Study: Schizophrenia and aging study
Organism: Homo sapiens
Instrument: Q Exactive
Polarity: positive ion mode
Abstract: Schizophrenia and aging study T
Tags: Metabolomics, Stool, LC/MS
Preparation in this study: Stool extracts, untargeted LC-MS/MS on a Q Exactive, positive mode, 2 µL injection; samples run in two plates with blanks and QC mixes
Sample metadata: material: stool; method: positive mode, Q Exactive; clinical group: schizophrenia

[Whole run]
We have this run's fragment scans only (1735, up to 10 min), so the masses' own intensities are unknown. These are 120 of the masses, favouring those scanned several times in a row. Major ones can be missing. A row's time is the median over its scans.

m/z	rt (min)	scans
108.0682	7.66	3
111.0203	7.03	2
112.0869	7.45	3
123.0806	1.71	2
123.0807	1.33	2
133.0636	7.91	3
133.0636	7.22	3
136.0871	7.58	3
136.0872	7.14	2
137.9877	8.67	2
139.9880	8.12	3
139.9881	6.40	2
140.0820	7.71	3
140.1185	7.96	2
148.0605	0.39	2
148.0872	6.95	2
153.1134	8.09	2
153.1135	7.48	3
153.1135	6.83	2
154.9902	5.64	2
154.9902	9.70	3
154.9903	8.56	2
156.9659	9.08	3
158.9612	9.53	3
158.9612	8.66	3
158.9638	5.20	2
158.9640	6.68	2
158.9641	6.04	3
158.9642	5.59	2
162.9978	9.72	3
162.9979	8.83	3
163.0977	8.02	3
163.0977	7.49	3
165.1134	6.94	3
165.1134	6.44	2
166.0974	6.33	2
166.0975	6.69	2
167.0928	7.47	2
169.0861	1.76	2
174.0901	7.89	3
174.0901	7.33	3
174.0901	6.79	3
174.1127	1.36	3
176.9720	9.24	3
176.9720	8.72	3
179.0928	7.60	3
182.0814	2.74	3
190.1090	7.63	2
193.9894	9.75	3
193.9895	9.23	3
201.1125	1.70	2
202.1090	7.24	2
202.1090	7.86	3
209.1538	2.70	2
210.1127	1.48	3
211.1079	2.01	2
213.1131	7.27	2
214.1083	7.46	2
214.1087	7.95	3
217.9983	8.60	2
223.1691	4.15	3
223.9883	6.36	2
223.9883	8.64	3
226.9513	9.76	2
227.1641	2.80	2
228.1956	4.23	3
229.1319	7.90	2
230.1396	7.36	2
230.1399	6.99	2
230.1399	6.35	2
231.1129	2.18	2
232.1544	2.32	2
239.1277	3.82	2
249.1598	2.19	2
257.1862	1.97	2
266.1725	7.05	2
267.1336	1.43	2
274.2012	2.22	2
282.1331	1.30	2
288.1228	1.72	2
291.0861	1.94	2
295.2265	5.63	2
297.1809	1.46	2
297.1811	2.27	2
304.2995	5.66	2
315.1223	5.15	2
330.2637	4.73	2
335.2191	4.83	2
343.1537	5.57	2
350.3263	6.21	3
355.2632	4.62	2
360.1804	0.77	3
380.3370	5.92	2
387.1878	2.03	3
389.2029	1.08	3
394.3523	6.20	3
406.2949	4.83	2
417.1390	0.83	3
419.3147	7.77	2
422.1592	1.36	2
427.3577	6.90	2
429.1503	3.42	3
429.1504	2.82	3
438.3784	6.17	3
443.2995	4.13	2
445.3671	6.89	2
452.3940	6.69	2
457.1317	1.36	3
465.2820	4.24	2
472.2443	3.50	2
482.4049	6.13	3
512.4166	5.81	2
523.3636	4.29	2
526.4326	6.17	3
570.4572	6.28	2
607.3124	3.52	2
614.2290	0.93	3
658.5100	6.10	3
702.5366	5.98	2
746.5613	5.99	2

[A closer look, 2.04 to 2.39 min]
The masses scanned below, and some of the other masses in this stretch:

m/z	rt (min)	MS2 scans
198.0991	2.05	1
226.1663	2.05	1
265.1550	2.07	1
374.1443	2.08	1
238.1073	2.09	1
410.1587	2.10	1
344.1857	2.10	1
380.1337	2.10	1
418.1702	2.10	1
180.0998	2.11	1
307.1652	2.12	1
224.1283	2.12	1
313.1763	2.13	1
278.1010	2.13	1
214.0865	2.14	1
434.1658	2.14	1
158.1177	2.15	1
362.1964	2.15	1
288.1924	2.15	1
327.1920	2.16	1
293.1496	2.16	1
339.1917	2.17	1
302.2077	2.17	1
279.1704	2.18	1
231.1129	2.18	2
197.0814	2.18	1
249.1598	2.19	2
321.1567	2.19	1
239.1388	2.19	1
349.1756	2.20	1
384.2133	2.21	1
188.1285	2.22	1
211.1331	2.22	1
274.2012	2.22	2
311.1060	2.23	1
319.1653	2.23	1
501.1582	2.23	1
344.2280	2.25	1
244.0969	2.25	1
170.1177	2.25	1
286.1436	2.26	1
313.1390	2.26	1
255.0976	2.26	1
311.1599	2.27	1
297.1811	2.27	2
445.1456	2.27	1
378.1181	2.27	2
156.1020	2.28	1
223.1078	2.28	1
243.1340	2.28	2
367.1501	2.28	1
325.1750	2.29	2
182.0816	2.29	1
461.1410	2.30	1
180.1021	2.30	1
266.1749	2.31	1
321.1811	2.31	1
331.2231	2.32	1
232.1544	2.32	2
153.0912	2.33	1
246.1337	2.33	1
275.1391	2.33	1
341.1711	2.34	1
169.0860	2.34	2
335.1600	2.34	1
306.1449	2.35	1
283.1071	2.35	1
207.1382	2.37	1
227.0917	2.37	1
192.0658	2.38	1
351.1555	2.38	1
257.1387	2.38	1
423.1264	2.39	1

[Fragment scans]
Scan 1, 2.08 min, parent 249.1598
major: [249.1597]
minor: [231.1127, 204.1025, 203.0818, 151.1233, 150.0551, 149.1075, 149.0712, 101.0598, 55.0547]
Best ion formula, uncertain: C14H21N2O2+. Confidence 0.57.
Assigned peaks: 249.1597 C14H21N2O2+ precursor; 204.1025 C12H14NO2+ (C2H7N lost); 151.1233 C9H15N2+ (C5H6O2 lost); 150.0551 C8H8NO2+ (C6H13N lost); 149.1075 C9H13N2+; 149.0712 C8H9N2O+; 101.0598 C5H9O2+; 55.0547 C4H7+

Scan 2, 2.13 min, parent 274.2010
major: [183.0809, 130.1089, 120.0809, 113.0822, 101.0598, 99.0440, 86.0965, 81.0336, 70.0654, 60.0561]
Best ion formula, uncertain: C14H28NO4+.

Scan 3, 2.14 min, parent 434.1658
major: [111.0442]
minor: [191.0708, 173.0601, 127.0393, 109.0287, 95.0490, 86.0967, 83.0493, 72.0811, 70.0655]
Best ion formula, uncertain: C18H28NO11+. Confidence 0.80.
Assigned peaks: 191.0708 C11H11O3+; 173.0601 C11H9O2+; 127.0393 C6H7O3+; 111.0442 C6H7O2+; 109.0287 C6H5O2+; 95.0490 C6H7O+; 86.0967 C5H12N+; 83.0493 C5H7O+; 72.0811 C4H10N+; 70.0655 C4H8N+

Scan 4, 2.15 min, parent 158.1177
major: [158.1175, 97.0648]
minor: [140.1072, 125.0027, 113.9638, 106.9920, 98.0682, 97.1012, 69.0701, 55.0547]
The ion is C8H16NO2+. Confidence 1.00.
Assigned peaks: 158.1175 C8H16NO2+ precursor; 140.1072 C8H14NO+ (H2O lost); 97.1012 C7H13+ (CH3NO2 lost); 97.0648 C6H9O+ (C2H7NO lost); 69.0701 C5H9+ (C3H7NO2 lost); 55.0547 C4H7+

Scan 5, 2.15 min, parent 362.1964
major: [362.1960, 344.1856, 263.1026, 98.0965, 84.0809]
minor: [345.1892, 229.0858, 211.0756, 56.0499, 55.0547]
The ion is C20H28NO5+. Confidence 0.90.
Assigned peaks: 362.1960 C20H28NO5+ precursor; 344.1856 C20H26NO4+ (H2O lost); 229.0858 C14H13O3+; 98.0965 C6H12N+; 84.0809 C5H10N+; 56.0499 C3H6N+; 55.0547 C4H7+

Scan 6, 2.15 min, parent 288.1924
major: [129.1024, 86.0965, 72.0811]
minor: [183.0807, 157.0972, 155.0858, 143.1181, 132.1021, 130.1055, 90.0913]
Likely formula C13H25N3O4 ([M+H]+, ion C13H26N3O4+). Confidence 0.97. Class: Carboxylic acids and derivatives.
Structure candidates for C13H25N3O4 [M+H]+, most likely first: Gly-Val-Leu, CC(C)CC(NC(=O)C(NC(=O)CN)C(C)C)C(=O)O 32%; Gly-Val-Ile, CCC(C)C(NC(=O)C(NC(=O)CN)C(C)C)C(=O)O 7%; other 61%
Assigned peaks: 157.0972 C7H13N2O2+; 155.0858 C12H11+; 143.1181 C7H15N2O+; 132.1021 C6H14NO2+; 129.1024 C6H13N2O+; 86.0965 C5H12N+; 72.0811 C4H10N+

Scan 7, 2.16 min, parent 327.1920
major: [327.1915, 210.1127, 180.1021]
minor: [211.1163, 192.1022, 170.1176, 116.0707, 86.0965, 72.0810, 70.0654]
Best ion formula, uncertain: C16H27N2O5+. Confidence 0.71.
Assigned peaks: 327.1915 C16H27N2O5+ precursor; 210.1127 C11H16NO3+; 192.1022 C11H14NO2+; 180.1021 C10H14NO2+; 170.1176 C9H16NO2+; 116.0707 C5H10NO2+; 86.0965 C5H12N+; 72.0810 C4H10N+; 70.0654 C4H8N+

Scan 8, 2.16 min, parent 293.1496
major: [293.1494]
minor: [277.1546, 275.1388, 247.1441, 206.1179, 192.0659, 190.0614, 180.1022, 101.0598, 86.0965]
The ion is C15H21N2O4+. Confidence 0.96.
Assigned peaks: 293.1494 C15H21N2O4+ precursor; 275.1388 C15H19N2O3+ (H2O lost); 247.1441 C14H19N2O2+ (CH2O2 lost); 206.1179 C12H16NO2+ (C3H5NO2 lost); 192.0659 C10H10NO3+; 180.1022 C10H14NO2+; 101.0598 C5H9O2+; 86.0965 C5H12N+

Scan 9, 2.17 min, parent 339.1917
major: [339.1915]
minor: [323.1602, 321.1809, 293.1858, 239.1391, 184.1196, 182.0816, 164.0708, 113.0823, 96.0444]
Best ion formula, uncertain: C17H27N2O5+. A better scan would help confirm this. Confidence 0.78.
Assigned peaks: 339.1915 C17H27N2O5+ precursor; 323.1602 C16H23N2O5+ (CH4 lost); 321.1809 C17H25N2O4+ (H2O lost); 293.1858 C16H25N2O3+ (CH2O2 lost); 239.1391 C12H19N2O3+; 182.0816 C9H12NO3+; 164.0708 C9H10NO2+; 96.0444 C5H6NO+

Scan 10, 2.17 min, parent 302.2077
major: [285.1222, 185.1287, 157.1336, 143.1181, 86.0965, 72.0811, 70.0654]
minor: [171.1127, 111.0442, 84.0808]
Likely formula C14H27N3O4 ([M+H]+, ion C14H28N3O4+). Confidence 0.94.
Assigned peaks: 185.1287 C9H17N2O2+; 171.1127 C8H15N2O2+; 157.1336 C8H17N2O+; 143.1181 C7H15N2O+; 111.0442 C6H7O2+; 86.0965 C5H12N+; 84.0808 C5H10N+; 72.0811 C4H10N+; 70.0654 C4H8N+

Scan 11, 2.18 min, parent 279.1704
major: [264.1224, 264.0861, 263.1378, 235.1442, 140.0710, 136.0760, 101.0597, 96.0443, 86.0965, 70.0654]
Best ion formula, uncertain: C15H23N2O3+. Confidence 0.57.
Assigned peaks: 235.1442 C13H19N2O2+ (C2H4O lost); 140.0710 C7H10NO2+; 136.0760 C8H10NO+; 101.0597 C5H9O2+; 96.0443 C5H6NO+; 86.0965 C5H12N+; 70.0654 C4H8N+

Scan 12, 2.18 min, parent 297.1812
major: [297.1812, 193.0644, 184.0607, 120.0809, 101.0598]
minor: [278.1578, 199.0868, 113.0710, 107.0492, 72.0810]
By mass alone: 120.0809 C8H10N+, 113.0710 C5H9N2O+, 107.0492 C7H7O+, 101.0598 C5H9O2+, 72.0810 C4H10N+. Possible markers: 120.0809 (phenylalanine immonium).

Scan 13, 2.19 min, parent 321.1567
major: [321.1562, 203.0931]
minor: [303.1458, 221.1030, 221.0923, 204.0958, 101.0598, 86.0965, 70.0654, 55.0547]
Neutral losses: H2O to 303.1458. By mass alone: 101.0598 C5H9O2+, 86.0965 C5H12N+, 70.0654 C4H8N+, 55.0547 C4H7+. Candidate ion formulas, none certain: C15H21N4O4+, score 0.48.

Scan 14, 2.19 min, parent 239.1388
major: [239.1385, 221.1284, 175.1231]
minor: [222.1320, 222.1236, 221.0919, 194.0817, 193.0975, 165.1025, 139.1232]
The ion is C12H19N2O3+. Confidence 0.98.
Assigned peaks: 239.1385 C12H19N2O3+ precursor; 221.1284 C12H17N2O2+ (H2O lost); 194.0817 C10H12NO3+ (C2H7N lost); 193.0975 C10H13N2O2+ (C2H6O lost); 175.1231 C11H15N2+ (CH2O2 + H2O lost); 165.1025 C9H13N2O+ (C3H6O2 lost); 139.1232 C8H15N2+

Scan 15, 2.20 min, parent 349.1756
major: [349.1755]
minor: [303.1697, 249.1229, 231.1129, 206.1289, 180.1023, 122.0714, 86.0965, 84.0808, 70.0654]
Likely formula C18H24N2O5 ([M+H]+, ion C18H25N2O5+). Confidence 0.80.
Assigned peaks: 349.1755 C18H25N2O5+ precursor; 303.1697 C17H23N2O3+ (CH2O2 lost); 249.1229 C13H17N2O3+; 231.1129 C13H15N2O2+; 180.1023 C10H14NO2+; 86.0965 C5H12N+; 84.0808 C5H10N+; 70.0654 C4H8N+

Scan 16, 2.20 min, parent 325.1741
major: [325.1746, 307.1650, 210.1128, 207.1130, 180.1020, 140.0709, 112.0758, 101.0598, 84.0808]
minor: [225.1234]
Best ion formula, uncertain: C16H25N2O5+. A better scan would help confirm this. Confidence 0.68.
Assigned peaks: 325.1746 C16H25N2O5+ precursor; 307.1650 C16H23N2O4+ (H2O lost); 225.1234 C11H17N2O3+; 210.1128 C11H16NO3+; 207.1130 C11H15N2O2+; 180.1020 C10H14NO2+; 140.0709 C7H10NO2+; 112.0758 C6H10NO+; 101.0598 C5H9O2+; 84.0808 C5H10N+

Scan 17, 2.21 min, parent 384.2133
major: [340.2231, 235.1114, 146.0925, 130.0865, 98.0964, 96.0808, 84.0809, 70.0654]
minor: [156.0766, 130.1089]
Neutral losses: CO2 to 340.2231. By mass alone: 156.0766 C6H10N3O2+, 146.0925 C5H12N3O2+, 130.0865 C6H12NO2+, 98.0964 C6H12N+, 96.0808 C6H10N+, 84.0809 C5H10N+, 70.0654 C4H8N+. Possible markers: 84.0809 (lysine or pipecolate immonium), 70.0654 (proline immonium). Candidate ion formulas, none certain: C18H30N3O6+, score 0.48.

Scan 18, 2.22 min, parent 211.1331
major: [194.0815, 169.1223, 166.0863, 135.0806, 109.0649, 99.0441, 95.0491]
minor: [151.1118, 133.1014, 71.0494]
Likely formula C12H18O3 ([M+H]+, ion C12H19O3+). Confidence 0.85.
Assigned peaks: 169.1223 C10H17O2+ (C2H2O lost); 151.1118 C10H15O+ (C2H4O2 lost); 135.0806 C9H11O+ (C3H8O2 lost); 133.1014 C10H13+ (C2H6O3 lost); 109.0649 C7H9O+; 99.0441 C5H7O2+; 95.0491 C6H7O+; 71.0494 C4H7O+

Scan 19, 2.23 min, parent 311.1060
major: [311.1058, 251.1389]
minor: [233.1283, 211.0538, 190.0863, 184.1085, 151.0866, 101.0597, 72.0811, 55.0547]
Best ion formula, uncertain: C17H16ClN4+. This ion alone may not settle the call.

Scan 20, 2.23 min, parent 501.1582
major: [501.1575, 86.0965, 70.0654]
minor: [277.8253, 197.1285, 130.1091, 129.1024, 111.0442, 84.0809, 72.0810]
By mass alone: 129.1024 C6H13N2O+, 111.0442 C6H7O2+, 86.0965 C5H12N+, 84.0809 C5H10N+, 72.0810 C4H10N+, 70.0654 C4H8N+. Possible markers: 86.0965 (leucine or isoleucine immonium), 84.0809 (lysine or pipecolate immonium), 70.0654 (proline immonium).

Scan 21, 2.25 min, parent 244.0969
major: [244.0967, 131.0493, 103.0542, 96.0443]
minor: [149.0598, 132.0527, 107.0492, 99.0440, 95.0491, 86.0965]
Best ion formula, uncertain: C14H14NO3+. Confidence 0.86.
Assigned peaks: 244.0967 C14H14NO3+ precursor; 149.0598 C9H9O2+ (C5H5NO lost); 131.0493 C9H7O+; 107.0492 C7H7O+; 103.0542 C8H7+; 99.0440 C5H7O2+; 96.0443 C5H6NO+; 95.0491 C6H7O+

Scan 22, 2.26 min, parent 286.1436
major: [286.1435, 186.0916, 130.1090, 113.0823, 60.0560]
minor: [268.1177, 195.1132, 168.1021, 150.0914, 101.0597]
Best ion formula, uncertain: C17H20NO3+.

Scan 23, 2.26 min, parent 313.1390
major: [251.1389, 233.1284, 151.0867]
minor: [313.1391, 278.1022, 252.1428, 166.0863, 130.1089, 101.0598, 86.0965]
Best ion formula, uncertain: C14H21N2O6+. A better scan would help confirm this. Confidence 0.72.
Assigned peaks: 313.1391 C14H21N2O6+ precursor; 278.1022 C14H16NO5+ (H2O + NH3 lost); 251.1389 C13H19N2O3+ (CH2O3 lost); 233.1284 C13H17N2O2+ (CH4O4 lost); 166.0863 C9H12NO2+; 151.0867 C8H11N2O+; 101.0598 C5H9O2+; 86.0965 C5H12N+

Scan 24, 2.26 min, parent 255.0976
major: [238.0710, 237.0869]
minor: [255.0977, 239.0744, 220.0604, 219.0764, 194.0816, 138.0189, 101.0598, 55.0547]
Elutes with scan 18, and the two masses fit one molecule, C12H18O3, as [M+H]+ there and [M+2Na-H]+ here. Going by this scan only: The ion is C11H15N2O5+. Confidence 1.00.
Assigned peaks: 255.0977 C11H15N2O5+ precursor; 238.0710 C11H12NO5+ (NH3 lost); 237.0869 C11H13N2O4+ (H2O lost); 220.0604 C11H10NO4+ (H2O + NH3 lost); 219.0764 C11H11N2O3+ (2 H2O lost); 194.0816 C10H12NO3+ (CH3NO2 lost); 138.0189 C6H4NO3+; 101.0598 C5H9O2+; 55.0547 C4H7+

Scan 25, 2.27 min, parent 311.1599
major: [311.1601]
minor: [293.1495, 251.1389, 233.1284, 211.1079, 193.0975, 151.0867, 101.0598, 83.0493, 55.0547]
Best ion formula, uncertain: C15H23N2O5+. Confidence 0.68.
Structure candidates for C15H22N2O5 [M+H]+, most likely first: 5-[[3-(4-carboxybutoxy)-2-pyridinyl]amino]pentanoic acid, O=C(O)CCCCNc1ncccc1OCCCCC(=O)O 31%; O=C(O)CCCCN(CCCCC(=O)O)c1ncccc1O (in silico) 3%; other 66%
Assigned peaks: 311.1601 C15H23N2O5+ precursor; 293.1495 C15H21N2O4+ (H2O lost); 251.1389 C13H19N2O3+ (C2H4O2 lost); 233.1284 C13H17N2O2+ (C2H6O3 lost); 211.1079 C10H15N2O3+; 193.0975 C10H13N2O2+; 151.0867 C8H11N2O+; 101.0598 C5H9O2+; 83.0493 C5H7O+; 55.0547 C4H7+

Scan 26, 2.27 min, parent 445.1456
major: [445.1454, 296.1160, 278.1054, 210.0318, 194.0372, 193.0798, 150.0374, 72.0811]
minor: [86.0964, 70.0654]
Likely formula C22H25ClN4O2S ([M+H]+, ion C22H26ClN4O2S+). Confidence 0.80.
Assigned peaks: 445.1454 C22H26ClN4O2S+ precursor; 296.1160 C14H19ClN3O2+; 278.1054 C14H17ClN3O+; 210.0318 C10H9ClNO2+; 194.0372 C10H9ClNO+; 193.0798 C10H13N2S+; 150.0374 C8H8NS+; 86.0964 C5H12N+; 72.0811 C4H10N+; 70.0654 C4H8N+

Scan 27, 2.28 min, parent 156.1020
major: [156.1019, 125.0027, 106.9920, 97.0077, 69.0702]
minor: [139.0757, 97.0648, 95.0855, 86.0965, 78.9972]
Likely formula C8H13NO2 ([M+H]+, ion C8H14NO2+). Some main peaks are unassigned, so the spectrum may be mixed.

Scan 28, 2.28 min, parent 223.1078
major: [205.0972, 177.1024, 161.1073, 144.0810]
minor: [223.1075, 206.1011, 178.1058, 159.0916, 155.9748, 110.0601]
Likely formula C11H14N2O3 ([M+H]+, ion C11H15N2O3+). Confidence 0.74.
Assigned peaks: 223.1075 C11H15N2O3+ precursor; 205.0972 C11H13N2O2+ (H2O lost); 177.1024 C10H13N2O+ (CH2O2 lost); 161.1073 C10H13N2+ (CH2O3 lost); 159.0916 C10H11N2+ (CH2O2 + H2O lost); 144.0810 C10H10N+ (CH5NO3 lost); 110.0601 C6H8NO+

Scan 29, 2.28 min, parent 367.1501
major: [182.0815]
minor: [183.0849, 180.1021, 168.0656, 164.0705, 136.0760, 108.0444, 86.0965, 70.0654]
Best ion formula, uncertain: C17H23N2O7+. Confidence 0.60.
Assigned peaks: 182.0815 C9H12NO3+; 180.1021 C10H14NO2+; 168.0656 C8H10NO3+; 164.0705 C9H10NO2+; 136.0760 C8H10NO+; 108.0444 C6H6NO+; 70.0654 C4H8N+

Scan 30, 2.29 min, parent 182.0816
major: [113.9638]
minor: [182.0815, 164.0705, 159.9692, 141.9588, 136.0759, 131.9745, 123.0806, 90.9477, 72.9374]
Best ion formula, uncertain: C9H12NO3+. Some main peaks are unassigned, so the spectrum may be mixed.

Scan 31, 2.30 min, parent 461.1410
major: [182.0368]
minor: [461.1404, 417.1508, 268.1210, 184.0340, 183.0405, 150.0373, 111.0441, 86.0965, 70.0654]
By mass alone: 111.0441 C6H7O2+, 86.0965 C5H12N+, 70.0654 C4H8N+. Candidate ion formulas, none certain: C19H29N2O7S2+, score 0.30.

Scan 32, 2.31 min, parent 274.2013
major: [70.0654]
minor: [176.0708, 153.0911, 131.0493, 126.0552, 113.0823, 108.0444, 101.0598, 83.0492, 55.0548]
Likely formula C14H27NO4 ([M+H]+, ion C14H28NO4+). Confidence 0.76.
Assigned peaks: 131.0493 C9H7O+; 126.0552 C6H8NO2+; 101.0598 C5H9O2+; 70.0654 C4H8N+

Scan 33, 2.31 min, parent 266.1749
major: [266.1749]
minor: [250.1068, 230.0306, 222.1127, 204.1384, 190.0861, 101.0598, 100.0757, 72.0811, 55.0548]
Likely formula C15H23NO3 ([M+H]+, ion C15H24NO3+). Confidence 0.90.
Structure candidates for C15H23NO3 [M+H]+, most likely first: oxprenolol, C=CCOc1ccccc1OCC(O)CNC(C)C 16%; other 84%
Assigned peaks: 266.1749 C15H24NO3+ precursor; 222.1127 C12H16NO3+ (C3H8 lost); 204.1384 C13H18NO+ (C2H6O2 lost); 101.0598 C5H9O2+; 100.0757 C5H10NO+; 72.0811 C4H10N+; 55.0548 C4H7+

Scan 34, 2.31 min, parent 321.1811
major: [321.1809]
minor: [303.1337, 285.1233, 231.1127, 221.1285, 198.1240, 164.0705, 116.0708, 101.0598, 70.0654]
By mass alone: 116.0708 C5H10NO2+, 101.0598 C5H9O2+, 70.0654 C4H8N+. Possible markers: 70.0654 (proline immonium).

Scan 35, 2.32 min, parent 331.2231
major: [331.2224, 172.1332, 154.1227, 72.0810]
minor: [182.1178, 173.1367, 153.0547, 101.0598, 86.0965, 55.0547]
Likely formula C16H30N2O5 ([M+H]+, ion C16H31N2O5+). Confidence 0.92. Class: Carboxylic acids and derivatives.
Assigned peaks: 331.2224 C16H31N2O5+ precursor; 182.1178 C10H16NO2+; 172.1332 C9H18NO2+; 154.1227 C9H16NO+; 153.0547 C8H9O3+; 101.0598 C5H9O2+; 86.0965 C5H12N+; 72.0810 C4H10N+; 55.0547 C4H7+

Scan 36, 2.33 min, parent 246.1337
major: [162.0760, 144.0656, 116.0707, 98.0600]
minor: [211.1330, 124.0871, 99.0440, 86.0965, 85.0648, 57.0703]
Likely formula C11H19NO5 ([M+H]+, ion C11H20NO5+). Confidence 0.99.
Structure candidates for C11H19NO5 [M+H]+, most likely first: 2-(3-methylbutanoylamino)hexanedioic acid, CC(C)CC(=O)NC(CCCC(=O)O)C(=O)O (in silico) 5%; aminoadipic acid-C5:0, CCCCC(=O)NC(CCCC(=O)O)C(=O)O (in silico) 5%; other 90%
Assigned peaks: 162.0760 C6H12NO4+ (C5H8O lost); 144.0656 C6H10NO3+; 116.0707 C5H10NO2+; 99.0440 C5H7O2+; 98.0600 C5H8NO+; 86.0965 C5H12N+; 85.0648 C5H9O+; 57.0703 C4H9+

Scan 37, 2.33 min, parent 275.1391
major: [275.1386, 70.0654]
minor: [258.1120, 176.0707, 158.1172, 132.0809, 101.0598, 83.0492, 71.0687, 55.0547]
Likely formula C15H18N2O3 ([M+H]+, ion C15H19N2O3+). Confidence 0.85.
Structure candidates for C15H18N2O3 [M+H]+, most likely first: O=C(O)C1Cc2ccccc2CN1C(=O)C1CCCN1 18%; O=C(O)C1Cc2ccccc2C(C(=O)C2CCCN2)N1 (in silico) 7%; other 75%
Assigned peaks: 275.1386 C15H19N2O3+ precursor; 176.0707 C10H10NO2+ (C5H9NO lost); 132.0809 C9H10N+; 101.0598 C5H9O2+; 83.0492 C5H7O+; 70.0654 C4H8N+; 55.0547 C4H7+

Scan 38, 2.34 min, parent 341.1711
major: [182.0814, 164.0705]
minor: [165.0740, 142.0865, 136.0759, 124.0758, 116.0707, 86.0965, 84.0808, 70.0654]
Best ion formula, uncertain: C16H25N2O6+. Confidence 0.86.
Assigned peaks: 182.0814 C9H12NO3+; 164.0705 C9H10NO2+; 142.0865 C7H12NO2+; 136.0759 C8H10NO+; 124.0758 C7H10NO+; 116.0707 C5H10NO2+; 86.0965 C5H12N+; 84.0808 C5H10N+; 70.0654 C4H8N+

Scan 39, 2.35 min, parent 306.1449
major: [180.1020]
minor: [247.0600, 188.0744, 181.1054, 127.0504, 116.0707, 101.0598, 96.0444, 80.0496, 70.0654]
Best ion formula, uncertain: C15H20N3O4+. Confidence 0.59.
Structure candidates for C15H19N3O4 [M+H]+, most likely first: Cc1cn(C2CC(Cn3cccc3)C(CO)O2)c(=O)[nH]c1=O (in silico) 12%; other 88%
Assigned peaks: 180.1020 C10H14NO2+; 127.0504 C5H7N2O2+; 116.0707 C5H10NO2+; 101.0598 C5H9O2+; 96.0444 C5H6NO+; 80.0496 C5H6N+; 70.0654 C4H8N+

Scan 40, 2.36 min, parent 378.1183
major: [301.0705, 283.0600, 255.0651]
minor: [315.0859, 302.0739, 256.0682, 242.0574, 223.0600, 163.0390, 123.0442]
Likely formula C18H16O8 ([M+NH4]+, ion C18H20NO8+). Confidence 0.96.
Assigned peaks: 315.0859 C17H15O6+ (CH5NO2 lost); 301.0705 C16H13O6+ (C2H7NO2 lost); 283.0600 C16H11O5+; 255.0651 C15H11O4+; 242.0574 C14H10O4+•; 223.0600 C11H11O5+; 163.0390 C9H7O3+; 123.0442 C7H7O2+

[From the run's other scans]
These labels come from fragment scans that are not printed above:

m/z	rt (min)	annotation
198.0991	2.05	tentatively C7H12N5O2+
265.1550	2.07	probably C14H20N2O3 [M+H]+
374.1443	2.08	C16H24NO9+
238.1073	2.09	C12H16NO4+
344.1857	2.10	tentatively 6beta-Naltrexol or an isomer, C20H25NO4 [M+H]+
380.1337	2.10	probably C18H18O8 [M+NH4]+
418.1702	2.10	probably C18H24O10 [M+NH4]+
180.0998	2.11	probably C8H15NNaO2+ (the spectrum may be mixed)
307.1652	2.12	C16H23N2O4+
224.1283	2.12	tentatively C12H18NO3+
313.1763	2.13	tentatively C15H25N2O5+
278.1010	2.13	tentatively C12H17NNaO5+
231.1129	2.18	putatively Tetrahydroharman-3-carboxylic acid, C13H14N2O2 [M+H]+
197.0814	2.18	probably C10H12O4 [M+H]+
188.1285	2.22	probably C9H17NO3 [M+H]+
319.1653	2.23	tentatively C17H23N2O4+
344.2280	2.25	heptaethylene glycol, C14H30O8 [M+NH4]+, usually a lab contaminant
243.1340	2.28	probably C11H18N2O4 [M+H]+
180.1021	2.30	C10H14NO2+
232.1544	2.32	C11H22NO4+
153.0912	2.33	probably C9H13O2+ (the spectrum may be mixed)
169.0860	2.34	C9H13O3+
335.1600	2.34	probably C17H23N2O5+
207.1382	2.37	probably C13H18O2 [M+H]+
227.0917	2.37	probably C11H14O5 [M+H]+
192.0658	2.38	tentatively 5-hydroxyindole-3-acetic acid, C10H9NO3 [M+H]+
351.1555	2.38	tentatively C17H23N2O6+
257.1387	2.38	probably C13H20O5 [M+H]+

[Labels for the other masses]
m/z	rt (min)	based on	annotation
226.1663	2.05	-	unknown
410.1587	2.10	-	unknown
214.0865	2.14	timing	probably [M+H-NH3]+ of the molecule that gives 231.1129 (putatively Tetrahydroharman-3-carboxylic acid)
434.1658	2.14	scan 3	tentatively C18H28NO11+
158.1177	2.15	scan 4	C8H16NO2+
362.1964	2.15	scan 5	C20H28NO5+
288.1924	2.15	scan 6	probably C13H25N3O4 [M+H]+
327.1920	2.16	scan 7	tentatively C16H27N2O5+
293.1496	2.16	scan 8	C15H21N2O4+
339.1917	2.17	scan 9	tentatively C17H27N2O5+
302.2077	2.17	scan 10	probably C14H27N3O4 [M+H]+
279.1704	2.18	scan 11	tentatively C15H23N2O3+
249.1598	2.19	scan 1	tentatively C14H21N2O2+
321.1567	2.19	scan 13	unknown
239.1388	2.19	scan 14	C12H19N2O3+
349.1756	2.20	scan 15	probably C18H24N2O5 [M+H]+
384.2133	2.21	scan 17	unknown
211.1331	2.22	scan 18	probably C12H18O3 [M+H]+
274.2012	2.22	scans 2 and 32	probably C14H27NO4 [M+H]+
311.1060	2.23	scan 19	tentatively C17H16ClN4+
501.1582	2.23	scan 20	unknown
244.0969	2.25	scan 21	tentatively C14H14NO3+
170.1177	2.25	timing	probably [M+H-H2O]+ of the molecule that gives 188.1285 (C9H17NO3)
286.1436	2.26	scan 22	tentatively C17H20NO3+
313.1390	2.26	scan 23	tentatively C14H21N2O6+
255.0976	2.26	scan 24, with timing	C11H15N2O5+, though it may just be [M+2Na-H]+ of the molecule that gives 211.1331 (C12H18O3)
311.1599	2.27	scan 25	tentatively C15H23N2O5+
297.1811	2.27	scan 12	unknown
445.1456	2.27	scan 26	probably C22H25ClN4O2S [M+H]+
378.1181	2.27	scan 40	probably C18H16O8 [M+NH4]+
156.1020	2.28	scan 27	probably C8H13NO2 [M+H]+ (the spectrum may be mixed)
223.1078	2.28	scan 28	probably C11H14N2O3 [M+H]+
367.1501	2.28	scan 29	tentatively C17H23N2O7+
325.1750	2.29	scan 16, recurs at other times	tentatively C16H25N2O5+ (perhaps background, or a peak's tail)
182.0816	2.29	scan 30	tentatively C9H12NO3+ (the spectrum may be mixed)
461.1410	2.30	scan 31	unknown
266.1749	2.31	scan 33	probably C15H23NO3 [M+H]+
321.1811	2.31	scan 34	unknown
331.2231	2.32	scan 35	probably C16H30N2O5 [M+H]+
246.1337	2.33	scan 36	probably C11H19NO5 [M+H]+
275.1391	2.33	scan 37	probably C15H18N2O3 [M+H]+
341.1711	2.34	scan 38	tentatively C16H25N2O6+
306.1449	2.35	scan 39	tentatively C15H20N3O4+
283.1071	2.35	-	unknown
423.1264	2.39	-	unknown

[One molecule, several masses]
- At 2.18 min, 2 masses probably come from one molecule, putatively Tetrahydroharman-3-carboxylic acid (C13H14N2O2): 231.1129 [M+H]+ and 214.0865 [M+H-NH3]+.
- At 2.22 min, 2 masses probably come from one molecule, C9H17NO3: 188.1285 [M+H]+ and 170.1177 [M+H-H2O]+.